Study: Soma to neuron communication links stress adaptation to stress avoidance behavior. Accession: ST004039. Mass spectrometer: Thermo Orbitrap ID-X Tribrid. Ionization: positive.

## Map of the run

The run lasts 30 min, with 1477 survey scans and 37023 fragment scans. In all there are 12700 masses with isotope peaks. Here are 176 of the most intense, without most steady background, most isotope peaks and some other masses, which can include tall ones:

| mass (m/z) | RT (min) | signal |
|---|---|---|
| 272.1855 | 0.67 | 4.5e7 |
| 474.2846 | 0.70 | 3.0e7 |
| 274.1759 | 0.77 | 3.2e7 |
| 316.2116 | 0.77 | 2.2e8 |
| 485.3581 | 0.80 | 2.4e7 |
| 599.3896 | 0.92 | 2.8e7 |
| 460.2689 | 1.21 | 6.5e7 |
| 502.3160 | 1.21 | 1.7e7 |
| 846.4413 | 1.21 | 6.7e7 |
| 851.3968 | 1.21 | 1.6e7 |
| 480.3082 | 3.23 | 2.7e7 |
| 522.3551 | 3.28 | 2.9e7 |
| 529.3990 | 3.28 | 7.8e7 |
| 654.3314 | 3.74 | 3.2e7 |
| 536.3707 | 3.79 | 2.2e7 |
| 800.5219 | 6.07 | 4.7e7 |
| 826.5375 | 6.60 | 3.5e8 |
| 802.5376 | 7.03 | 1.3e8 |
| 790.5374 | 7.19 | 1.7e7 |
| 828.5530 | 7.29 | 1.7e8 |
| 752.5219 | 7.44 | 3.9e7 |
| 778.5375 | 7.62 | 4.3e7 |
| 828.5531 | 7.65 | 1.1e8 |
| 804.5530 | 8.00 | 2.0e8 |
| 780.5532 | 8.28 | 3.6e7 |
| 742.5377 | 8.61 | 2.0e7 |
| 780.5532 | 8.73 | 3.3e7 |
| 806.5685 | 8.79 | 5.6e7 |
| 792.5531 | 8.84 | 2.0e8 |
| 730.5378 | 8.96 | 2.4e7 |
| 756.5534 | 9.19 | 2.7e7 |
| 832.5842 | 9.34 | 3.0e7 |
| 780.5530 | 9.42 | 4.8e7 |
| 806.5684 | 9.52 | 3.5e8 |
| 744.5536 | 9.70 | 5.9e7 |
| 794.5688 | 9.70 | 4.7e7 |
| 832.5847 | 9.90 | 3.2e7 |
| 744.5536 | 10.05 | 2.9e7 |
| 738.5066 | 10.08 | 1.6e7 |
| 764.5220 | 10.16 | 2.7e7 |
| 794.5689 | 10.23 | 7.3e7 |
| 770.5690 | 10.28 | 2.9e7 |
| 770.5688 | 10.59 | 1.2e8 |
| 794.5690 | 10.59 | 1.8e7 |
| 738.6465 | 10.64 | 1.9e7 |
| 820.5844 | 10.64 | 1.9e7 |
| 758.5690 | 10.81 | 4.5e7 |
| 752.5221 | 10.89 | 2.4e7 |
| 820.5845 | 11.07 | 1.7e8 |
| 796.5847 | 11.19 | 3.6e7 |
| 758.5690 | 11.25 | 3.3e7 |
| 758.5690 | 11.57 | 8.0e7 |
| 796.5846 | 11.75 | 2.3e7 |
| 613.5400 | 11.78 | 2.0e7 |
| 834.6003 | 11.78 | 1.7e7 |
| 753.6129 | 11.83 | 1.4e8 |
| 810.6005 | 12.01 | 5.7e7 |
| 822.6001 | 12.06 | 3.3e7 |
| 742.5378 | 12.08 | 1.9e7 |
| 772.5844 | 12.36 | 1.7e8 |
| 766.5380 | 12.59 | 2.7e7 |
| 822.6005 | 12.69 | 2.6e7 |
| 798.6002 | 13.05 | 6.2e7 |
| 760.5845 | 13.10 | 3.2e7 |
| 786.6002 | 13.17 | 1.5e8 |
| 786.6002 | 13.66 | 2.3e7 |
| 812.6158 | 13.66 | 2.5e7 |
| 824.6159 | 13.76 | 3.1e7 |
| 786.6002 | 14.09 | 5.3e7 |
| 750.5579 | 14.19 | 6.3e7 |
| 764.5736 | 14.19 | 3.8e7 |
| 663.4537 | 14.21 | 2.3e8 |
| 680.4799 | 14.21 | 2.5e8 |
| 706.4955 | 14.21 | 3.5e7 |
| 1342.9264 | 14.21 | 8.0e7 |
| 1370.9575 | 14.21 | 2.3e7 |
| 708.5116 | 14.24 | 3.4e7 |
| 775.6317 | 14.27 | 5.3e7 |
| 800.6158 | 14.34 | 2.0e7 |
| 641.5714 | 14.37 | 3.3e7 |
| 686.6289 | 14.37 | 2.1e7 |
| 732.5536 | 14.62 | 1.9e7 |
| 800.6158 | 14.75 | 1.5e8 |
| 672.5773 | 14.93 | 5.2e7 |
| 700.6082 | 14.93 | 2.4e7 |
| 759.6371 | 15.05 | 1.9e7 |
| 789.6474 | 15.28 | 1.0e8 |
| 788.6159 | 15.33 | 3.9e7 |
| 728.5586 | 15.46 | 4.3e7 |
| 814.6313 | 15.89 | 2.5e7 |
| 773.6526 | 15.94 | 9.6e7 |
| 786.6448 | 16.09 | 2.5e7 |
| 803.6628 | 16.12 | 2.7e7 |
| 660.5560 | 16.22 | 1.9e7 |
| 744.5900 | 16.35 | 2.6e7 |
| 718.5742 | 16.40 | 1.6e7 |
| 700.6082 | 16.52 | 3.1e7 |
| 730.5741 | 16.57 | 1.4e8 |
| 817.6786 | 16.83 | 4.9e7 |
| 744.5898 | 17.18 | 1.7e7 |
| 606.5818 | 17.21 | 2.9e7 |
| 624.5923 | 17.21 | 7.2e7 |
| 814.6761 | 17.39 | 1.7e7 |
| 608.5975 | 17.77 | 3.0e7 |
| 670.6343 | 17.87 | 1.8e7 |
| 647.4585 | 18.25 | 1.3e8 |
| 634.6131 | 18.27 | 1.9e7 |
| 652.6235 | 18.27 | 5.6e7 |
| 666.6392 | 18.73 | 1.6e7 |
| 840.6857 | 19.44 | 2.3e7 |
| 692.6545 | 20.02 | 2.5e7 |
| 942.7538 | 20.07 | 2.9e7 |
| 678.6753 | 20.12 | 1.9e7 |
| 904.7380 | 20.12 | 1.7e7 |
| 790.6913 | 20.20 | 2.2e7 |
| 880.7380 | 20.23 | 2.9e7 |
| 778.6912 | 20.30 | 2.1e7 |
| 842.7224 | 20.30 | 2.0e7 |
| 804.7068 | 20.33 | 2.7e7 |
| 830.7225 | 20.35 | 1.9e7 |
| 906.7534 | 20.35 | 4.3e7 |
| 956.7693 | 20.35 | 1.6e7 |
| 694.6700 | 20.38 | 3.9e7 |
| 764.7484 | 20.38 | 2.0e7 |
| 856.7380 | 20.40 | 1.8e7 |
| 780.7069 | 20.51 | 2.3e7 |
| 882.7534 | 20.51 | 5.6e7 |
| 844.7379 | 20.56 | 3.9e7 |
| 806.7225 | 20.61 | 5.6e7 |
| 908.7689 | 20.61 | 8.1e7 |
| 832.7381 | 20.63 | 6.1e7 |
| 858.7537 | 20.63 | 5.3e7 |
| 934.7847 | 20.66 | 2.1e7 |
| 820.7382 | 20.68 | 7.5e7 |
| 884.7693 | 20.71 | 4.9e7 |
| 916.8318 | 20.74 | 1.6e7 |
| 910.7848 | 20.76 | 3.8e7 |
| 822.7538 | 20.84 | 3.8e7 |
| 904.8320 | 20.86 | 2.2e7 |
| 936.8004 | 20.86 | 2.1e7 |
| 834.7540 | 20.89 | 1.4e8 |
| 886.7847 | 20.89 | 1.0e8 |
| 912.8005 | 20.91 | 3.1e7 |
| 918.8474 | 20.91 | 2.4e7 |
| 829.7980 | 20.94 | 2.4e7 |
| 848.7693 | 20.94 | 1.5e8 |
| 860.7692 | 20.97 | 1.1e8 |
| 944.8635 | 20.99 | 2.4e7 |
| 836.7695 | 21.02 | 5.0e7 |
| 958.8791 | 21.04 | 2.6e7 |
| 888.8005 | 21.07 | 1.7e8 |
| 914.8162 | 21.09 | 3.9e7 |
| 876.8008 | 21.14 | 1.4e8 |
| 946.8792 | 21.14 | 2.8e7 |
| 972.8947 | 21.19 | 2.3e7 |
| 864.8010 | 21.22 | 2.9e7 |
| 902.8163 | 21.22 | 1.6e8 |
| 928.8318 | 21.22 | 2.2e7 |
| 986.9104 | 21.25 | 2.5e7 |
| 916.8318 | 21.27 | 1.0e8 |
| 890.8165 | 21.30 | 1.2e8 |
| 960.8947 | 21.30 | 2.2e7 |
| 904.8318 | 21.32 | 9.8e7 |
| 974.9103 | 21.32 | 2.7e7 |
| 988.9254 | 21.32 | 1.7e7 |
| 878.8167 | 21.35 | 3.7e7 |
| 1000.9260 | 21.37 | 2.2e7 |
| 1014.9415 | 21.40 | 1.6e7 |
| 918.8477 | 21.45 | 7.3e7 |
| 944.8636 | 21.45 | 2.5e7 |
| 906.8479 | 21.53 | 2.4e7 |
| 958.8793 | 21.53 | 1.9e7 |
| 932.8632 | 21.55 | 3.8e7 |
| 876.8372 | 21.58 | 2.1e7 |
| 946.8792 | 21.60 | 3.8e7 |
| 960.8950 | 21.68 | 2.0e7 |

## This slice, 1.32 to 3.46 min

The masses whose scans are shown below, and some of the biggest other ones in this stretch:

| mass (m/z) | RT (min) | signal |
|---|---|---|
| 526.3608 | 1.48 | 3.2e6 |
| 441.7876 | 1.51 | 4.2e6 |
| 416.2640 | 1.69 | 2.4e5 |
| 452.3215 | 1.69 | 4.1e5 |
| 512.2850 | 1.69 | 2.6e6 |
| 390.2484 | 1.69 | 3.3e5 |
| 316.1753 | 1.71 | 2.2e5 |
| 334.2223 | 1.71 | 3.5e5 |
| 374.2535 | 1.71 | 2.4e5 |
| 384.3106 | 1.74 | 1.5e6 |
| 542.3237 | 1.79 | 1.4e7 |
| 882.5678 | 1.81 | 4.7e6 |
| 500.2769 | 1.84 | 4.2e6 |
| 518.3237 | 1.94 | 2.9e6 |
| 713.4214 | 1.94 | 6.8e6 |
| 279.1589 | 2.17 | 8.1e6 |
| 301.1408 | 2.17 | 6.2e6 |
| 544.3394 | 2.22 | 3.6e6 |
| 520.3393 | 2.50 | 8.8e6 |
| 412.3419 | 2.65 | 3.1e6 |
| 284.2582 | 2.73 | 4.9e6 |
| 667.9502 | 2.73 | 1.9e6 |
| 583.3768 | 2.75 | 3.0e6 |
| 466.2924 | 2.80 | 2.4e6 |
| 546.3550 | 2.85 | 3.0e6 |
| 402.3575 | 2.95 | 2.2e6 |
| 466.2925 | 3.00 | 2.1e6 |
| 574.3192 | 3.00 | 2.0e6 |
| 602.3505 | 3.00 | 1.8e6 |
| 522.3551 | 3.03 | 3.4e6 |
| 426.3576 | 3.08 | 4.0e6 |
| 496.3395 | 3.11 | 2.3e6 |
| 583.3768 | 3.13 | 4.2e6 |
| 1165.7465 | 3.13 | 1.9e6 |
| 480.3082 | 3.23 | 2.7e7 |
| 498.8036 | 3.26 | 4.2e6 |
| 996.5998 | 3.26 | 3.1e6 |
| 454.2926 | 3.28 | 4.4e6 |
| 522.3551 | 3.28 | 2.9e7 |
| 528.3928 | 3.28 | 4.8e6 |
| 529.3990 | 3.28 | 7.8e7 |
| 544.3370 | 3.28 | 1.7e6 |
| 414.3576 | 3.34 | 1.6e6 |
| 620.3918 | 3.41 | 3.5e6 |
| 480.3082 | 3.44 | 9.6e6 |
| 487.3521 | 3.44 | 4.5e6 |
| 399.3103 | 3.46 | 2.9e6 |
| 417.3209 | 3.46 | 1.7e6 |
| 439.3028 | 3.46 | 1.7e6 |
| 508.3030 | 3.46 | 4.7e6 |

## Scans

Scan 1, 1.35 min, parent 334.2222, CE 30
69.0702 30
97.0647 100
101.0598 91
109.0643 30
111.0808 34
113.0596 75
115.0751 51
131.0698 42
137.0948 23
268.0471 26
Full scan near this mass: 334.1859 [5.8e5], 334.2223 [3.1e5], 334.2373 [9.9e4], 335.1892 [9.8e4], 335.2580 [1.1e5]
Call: Likely formula C16H28O6 ([M+NH4]+, ion C16H32NO6+). The spectrum may be mixed.
Assigned peaks: 69.0702 C5H9+ | 97.0647 C6H9O+ | 101.0598 C5H9O2+ | 109.0643 C7H9O+ | 111.0808 C7H11O+ | 113.0596 C6H9O2+ | 115.0751 C6H11O2+ | 131.0698 C6H11O3+

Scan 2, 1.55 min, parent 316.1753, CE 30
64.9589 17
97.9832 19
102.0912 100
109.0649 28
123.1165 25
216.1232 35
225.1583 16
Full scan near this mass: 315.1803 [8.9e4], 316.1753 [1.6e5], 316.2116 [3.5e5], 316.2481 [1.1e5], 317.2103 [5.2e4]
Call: Ion formula C15H26NO6+; adduct and structure open.
Assigned peaks: 102.0912 C5H12NO+ | 109.0649 C7H9O+ | 123.1165 C9H15+ | 216.1232 C10H18NO4+

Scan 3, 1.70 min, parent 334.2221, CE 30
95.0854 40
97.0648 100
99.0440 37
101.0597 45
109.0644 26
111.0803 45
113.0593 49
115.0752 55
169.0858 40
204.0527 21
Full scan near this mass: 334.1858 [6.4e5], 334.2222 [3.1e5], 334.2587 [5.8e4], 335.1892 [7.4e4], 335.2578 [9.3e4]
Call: Likely formula C16H28O6 ([M+NH4]+, ion C16H32NO6+). The spectrum may be mixed.
Assigned peaks: 95.0854 C7H11+ | 97.0648 C6H9O+ | 99.0440 C5H7O2+ | 101.0597 C5H9O2+ | 109.0644 C7H9O+ | 111.0803 C7H11O+ | 113.0593 C6H9O2+ | 115.0752 C6H11O2+ | 169.0858 C9H13O3+

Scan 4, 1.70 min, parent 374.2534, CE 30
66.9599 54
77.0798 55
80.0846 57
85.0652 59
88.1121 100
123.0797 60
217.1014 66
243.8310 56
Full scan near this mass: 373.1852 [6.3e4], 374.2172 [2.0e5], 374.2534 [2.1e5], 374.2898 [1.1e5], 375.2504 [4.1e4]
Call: Ion formula probably C19H36NO6+. This scan alone may not settle the call. The spectrum may be mixed.

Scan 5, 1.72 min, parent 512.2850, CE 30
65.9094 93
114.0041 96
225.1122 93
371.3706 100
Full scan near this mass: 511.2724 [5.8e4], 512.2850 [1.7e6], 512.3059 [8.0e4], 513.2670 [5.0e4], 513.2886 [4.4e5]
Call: Ion formula probably C26H42NO9+. This scan alone may not settle the call. Some main peaks are unassigned, so the spectrum may be mixed.

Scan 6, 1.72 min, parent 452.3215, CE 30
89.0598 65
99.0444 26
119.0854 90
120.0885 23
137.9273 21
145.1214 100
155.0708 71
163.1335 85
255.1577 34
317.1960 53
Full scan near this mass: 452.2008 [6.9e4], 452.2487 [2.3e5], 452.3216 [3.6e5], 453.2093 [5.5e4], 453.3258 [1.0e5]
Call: [M+NH4]+ of C22H42O8; a weak lead is Bis[2-(2-butoxyethoxy)ethyl] hexandioate, CCCCOCCOCCOC(=O)CCCCC(=O)OCCOCCOCCCC or something close to it. This scan alone may not settle the call. The spectrum may be mixed.
Assigned peaks: 89.0598 C4H9O2+ | 99.0444 C5H7O2+ | 119.0854 C9H11+ | 145.1214 C8H17O2+ | 155.0708 C8H11O3+ | 163.1335 C8H19O3+
Chance of each structure for C22H42O8 [M+NH4]+: Bis[2-(2-butoxyethoxy)ethyl] hexandioate, CCCCOCCOCCOC(=O)CCCCC(=O)OCCOCCOCCCC (0.22) | bis[2-[2-(2-methylpropoxy)ethoxy]ethyl] hexanedioate, CC(C)COCCOCCOC(=O)CCCCC(=O)OCCOCCOCC(C)C (0.03) | other (0.75)

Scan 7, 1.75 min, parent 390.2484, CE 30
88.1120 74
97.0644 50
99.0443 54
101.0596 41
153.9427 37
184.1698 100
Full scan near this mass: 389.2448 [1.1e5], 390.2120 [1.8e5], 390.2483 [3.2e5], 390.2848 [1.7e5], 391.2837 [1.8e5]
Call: Ion formula probably C19H36NO7+. This scan alone may not settle the call. The spectrum may be mixed.
Assigned peaks: 88.1120 C5H14N+ | 97.0644 C6H9O+ | 99.0443 C5H7O2+ | 101.0596 C5H9O2+ | 184.1698 C11H22NO+

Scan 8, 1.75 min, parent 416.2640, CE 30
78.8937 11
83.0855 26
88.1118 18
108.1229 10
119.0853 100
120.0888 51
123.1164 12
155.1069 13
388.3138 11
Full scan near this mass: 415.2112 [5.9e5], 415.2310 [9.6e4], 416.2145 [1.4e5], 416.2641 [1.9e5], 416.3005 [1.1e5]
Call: Low-mass fragments fit 123.1164 C9H15+, 119.0853 C9H11+, 88.1118 C5H14N+, 83.0855 C6H11+. The spectrum may be mixed.

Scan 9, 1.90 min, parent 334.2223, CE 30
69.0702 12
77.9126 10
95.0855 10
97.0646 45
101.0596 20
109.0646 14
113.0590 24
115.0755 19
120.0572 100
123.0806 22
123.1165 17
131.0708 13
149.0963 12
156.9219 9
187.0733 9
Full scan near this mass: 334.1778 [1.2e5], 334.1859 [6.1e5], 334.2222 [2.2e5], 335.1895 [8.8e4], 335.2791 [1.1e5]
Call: Likely formula C16H28O6 ([M+NH4]+, ion C16H32NO6+). The spectrum may be mixed.
Assigned peaks: 69.0702 C5H9+ | 95.0855 C7H11+ | 97.0646 C6H9O+ | 101.0596 C5H9O2+ | 109.0646 C7H9O+ | 113.0590 C6H9O2+ | 115.0755 C6H11O2+ | 120.0572 C8H8O+• | 123.0806 C8H11O+ | 123.1165 C9H15+ | 131.0708 C6H11O3+ | 149.0963 C10H13O+

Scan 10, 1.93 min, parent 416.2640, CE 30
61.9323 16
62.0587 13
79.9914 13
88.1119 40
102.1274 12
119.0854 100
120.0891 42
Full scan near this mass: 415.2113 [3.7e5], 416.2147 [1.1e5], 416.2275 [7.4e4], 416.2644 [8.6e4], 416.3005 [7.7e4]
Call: Low-mass fragments fit 119.0854 C9H11+, 102.1274 C6H16N+, 88.1119 C5H14N+. The spectrum may be mixed.

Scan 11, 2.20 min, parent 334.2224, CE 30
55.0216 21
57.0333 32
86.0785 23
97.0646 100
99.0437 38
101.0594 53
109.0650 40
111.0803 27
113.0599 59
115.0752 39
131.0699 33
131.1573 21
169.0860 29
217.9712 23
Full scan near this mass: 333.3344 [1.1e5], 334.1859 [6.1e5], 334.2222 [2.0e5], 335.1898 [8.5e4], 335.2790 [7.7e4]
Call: Likely formula C16H28O6 ([M+NH4]+, ion C16H32NO6+). The spectrum may be mixed.
Assigned peaks: 57.0333 C3H5O+ | 97.0646 C6H9O+ | 99.0437 C5H7O2+ | 101.0594 C5H9O2+ | 109.0650 C7H9O+ | 111.0803 C7H11O+ | 113.0599 C6H9O2+ | 115.0752 C6H11O2+ | 131.0699 C6H11O3+ | 169.0860 C9H13O3+

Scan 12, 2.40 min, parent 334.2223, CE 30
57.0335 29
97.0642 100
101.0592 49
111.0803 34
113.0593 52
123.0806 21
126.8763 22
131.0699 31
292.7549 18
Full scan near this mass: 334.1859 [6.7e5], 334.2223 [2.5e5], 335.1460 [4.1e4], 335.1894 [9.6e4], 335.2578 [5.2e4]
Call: Ion formula C16H32NO6+; adduct and structure open.
Assigned peaks: 57.0335 C3H5O+ | 97.0642 C6H9O+ | 101.0592 C5H9O2+ | 111.0803 C7H11O+ | 113.0593 C6H9O2+ | 123.0806 C8H11O+ | 131.0699 C6H11O3+

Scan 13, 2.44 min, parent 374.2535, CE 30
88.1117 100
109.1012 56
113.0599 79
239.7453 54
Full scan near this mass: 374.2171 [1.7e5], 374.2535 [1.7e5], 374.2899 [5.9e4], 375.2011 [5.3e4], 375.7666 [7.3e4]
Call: Ion formula C19H36NO6+; adduct and structure open.
Assigned peaks: 88.1117 C5H14N+ | 109.1012 C8H13+ | 113.0599 C6H9O2+

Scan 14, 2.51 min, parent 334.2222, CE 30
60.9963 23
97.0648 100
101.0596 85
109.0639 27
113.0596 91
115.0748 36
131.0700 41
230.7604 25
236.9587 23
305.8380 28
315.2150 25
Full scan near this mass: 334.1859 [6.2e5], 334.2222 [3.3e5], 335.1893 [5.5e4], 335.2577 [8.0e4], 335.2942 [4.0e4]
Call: Ion formula C16H32NO6+; adduct and structure open.
Assigned peaks: 97.0648 C6H9O+ | 101.0596 C5H9O2+ | 109.0639 C7H9O+ | 113.0596 C6H9O2+ | 115.0748 C6H11O2+ | 131.0700 C6H11O3+

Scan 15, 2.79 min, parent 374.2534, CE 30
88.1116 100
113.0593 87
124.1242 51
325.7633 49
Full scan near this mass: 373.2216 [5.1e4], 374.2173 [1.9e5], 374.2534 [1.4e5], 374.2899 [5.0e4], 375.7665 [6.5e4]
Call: Ion formula probably C19H36NO6+. This scan alone may not settle the call. The spectrum may be mixed.
Assigned peaks: 88.1116 C5H14N+ | 113.0593 C6H9O2+

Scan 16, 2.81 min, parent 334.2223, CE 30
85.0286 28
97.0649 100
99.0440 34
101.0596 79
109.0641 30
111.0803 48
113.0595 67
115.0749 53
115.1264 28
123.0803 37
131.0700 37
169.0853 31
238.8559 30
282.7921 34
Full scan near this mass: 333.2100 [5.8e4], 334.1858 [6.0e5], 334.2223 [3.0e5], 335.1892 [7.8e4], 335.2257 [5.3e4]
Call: Likely formula C16H28O6 ([M+NH4]+, ion C16H32NO6+). The spectrum may be mixed.
Assigned peaks: 85.0286 C4H5O2+ | 97.0649 C6H9O+ | 99.0440 C5H7O2+ | 101.0596 C5H9O2+ | 109.0641 C7H9O+ | 111.0803 C7H11O+ | 113.0595 C6H9O2+ | 115.0749 C6H11O2+ | 123.0803 C8H11O+ | 131.0700 C6H11O3+ | 169.0853 C9H13O3+

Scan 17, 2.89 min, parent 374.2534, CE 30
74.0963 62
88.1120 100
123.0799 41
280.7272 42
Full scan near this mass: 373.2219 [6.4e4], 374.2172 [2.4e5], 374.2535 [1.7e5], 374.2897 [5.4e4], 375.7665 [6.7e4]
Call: Ion formula probably C19H36NO6+. The spectrum may be mixed.
Assigned peaks: 74.0963 C4H12N+ | 88.1120 C5H14N+ | 123.0799 C8H11O+

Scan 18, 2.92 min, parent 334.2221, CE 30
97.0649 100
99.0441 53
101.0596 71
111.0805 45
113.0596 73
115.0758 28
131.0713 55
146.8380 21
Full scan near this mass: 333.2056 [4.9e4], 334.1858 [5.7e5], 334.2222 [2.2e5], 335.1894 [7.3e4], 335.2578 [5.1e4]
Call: Likely formula C16H28O6 ([M+NH4]+, ion C16H32NO6+). The spectrum may be mixed.
Assigned peaks: 97.0649 C6H9O+ | 99.0441 C5H7O2+ | 101.0596 C5H9O2+ | 111.0805 C7H11O+ | 113.0596 C6H9O2+ | 115.0758 C6H11O2+

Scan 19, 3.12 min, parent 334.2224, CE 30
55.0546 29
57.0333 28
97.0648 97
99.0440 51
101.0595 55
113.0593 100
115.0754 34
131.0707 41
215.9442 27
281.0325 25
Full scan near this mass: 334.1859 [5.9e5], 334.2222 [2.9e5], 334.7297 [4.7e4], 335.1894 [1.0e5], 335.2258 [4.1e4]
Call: Ion formula C16H32NO6+; adduct and structure open.
Assigned peaks: 55.0546 C4H7+ | 57.0333 C3H5O+ | 97.0648 C6H9O+ | 99.0440 C5H7O2+ | 101.0595 C5H9O2+ | 113.0593 C6H9O2+ | 115.0754 C6H11O2+ | 131.0707 C6H11O3+

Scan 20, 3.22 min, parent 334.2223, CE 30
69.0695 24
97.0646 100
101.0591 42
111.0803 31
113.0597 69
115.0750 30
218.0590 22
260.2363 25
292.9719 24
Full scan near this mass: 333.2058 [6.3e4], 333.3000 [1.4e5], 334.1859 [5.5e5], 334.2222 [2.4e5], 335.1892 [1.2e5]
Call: Ion formula C16H32NO6+; adduct and structure open.
Assigned peaks: 69.0695 C5H9+ | 97.0646 C6H9O+ | 101.0591 C5H9O2+ | 111.0803 C7H11O+ | 113.0597 C6H9O2+ | 115.0750 C6H11O2+

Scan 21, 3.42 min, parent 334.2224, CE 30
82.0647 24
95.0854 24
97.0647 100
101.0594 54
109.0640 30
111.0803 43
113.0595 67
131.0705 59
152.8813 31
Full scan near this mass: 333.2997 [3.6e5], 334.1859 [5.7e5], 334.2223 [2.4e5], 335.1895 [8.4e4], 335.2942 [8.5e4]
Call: Ion formula C16H32NO6+; adduct and structure open.
Assigned peaks: 95.0854 C7H11+ | 97.0647 C6H9O+ | 101.0594 C5H9O2+ | 109.0640 C7H9O+ | 111.0803 C7H11O+ | 113.0595 C6H9O2+ | 131.0705 C6H11O3+

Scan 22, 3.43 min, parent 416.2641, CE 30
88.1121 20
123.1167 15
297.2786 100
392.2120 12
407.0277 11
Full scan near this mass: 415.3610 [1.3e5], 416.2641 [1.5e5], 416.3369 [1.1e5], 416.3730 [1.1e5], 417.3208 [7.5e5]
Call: Tentative formulas, best first: C21H38NO7+ 0.85. Under C21H38NO7+: assigned ions: 297.2786 C19H37O2+, 123.1167 C9H15+. The spectrum may be mixed.

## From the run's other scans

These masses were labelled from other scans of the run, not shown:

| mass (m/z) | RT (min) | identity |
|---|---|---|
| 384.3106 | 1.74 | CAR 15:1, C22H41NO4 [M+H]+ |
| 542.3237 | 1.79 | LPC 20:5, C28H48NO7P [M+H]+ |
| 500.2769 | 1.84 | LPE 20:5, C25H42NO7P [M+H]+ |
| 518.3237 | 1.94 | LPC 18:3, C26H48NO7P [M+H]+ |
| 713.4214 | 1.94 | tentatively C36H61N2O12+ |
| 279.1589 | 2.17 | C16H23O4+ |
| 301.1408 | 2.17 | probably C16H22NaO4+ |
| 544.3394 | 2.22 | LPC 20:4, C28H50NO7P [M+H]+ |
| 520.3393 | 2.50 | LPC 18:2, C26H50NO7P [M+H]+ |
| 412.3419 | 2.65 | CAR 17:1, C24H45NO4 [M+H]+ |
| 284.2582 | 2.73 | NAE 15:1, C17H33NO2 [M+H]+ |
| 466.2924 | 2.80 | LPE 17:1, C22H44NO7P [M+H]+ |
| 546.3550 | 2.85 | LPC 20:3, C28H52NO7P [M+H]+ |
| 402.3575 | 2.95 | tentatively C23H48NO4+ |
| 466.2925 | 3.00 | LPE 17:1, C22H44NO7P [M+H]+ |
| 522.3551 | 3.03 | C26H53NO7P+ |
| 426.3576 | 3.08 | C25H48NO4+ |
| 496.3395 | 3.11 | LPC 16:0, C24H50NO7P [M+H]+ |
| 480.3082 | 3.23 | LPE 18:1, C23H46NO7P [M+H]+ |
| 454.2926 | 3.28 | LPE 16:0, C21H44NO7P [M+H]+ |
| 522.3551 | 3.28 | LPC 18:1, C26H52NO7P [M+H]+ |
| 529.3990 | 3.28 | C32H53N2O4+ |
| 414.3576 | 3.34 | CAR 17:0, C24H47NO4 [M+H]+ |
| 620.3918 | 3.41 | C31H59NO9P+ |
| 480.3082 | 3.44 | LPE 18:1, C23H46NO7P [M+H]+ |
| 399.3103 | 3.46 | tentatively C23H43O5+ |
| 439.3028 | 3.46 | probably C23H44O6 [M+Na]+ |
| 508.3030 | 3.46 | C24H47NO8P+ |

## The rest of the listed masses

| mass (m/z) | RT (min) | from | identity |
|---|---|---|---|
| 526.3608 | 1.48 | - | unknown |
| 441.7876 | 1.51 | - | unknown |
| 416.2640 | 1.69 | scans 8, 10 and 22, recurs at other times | unknown (perhaps background, or a peak's tail) |
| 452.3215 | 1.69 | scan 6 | tentatively Bis[2-(2-butoxyethoxy)ethyl] hexandioate or an isomer, C22H42O8 [M+NH4]+ (the spectrum may be mixed), usually a lab contaminant |
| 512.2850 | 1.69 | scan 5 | tentatively C26H42NO9+ (the spectrum may be mixed) |
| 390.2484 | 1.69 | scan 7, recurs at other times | tentatively C19H36NO7+ (the spectrum may be mixed) (perhaps background, or a peak's tail) |
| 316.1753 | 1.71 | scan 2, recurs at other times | C15H26NO6+ (perhaps background, or a peak's tail) |
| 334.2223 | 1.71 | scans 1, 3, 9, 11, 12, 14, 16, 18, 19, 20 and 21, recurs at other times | probably C16H28O6 [M+NH4]+ (the spectrum may be mixed) (perhaps background, or a peak's tail) |
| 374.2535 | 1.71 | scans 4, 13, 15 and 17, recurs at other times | tentatively C19H36NO6+ (the spectrum may be mixed) (perhaps background, or a peak's tail) |
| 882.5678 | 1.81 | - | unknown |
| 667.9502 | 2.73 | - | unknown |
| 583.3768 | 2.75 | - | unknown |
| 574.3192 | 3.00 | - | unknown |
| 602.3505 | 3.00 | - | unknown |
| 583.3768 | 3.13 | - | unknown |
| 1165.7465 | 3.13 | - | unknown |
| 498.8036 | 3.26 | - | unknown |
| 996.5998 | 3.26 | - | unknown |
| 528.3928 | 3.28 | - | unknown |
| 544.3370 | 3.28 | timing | probably [M+Na]+ of the molecule that gives 522.3551 (LPC 18:1) |
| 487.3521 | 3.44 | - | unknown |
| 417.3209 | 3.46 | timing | probably [M+H]+ of the molecule that gives 439.3028 (C23H44O6) |

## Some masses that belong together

- At 3.28 min, 2 masses probably come from one molecule, LPC 18:1 (C26H52NO7P): 522.3551 [M+H]+ and 544.3370 [M+Na]+.
- At 3.46 min, 2 masses probably come from one molecule, C23H44O6: 439.3028 [M+Na]+ and 417.3209 [M+H]+.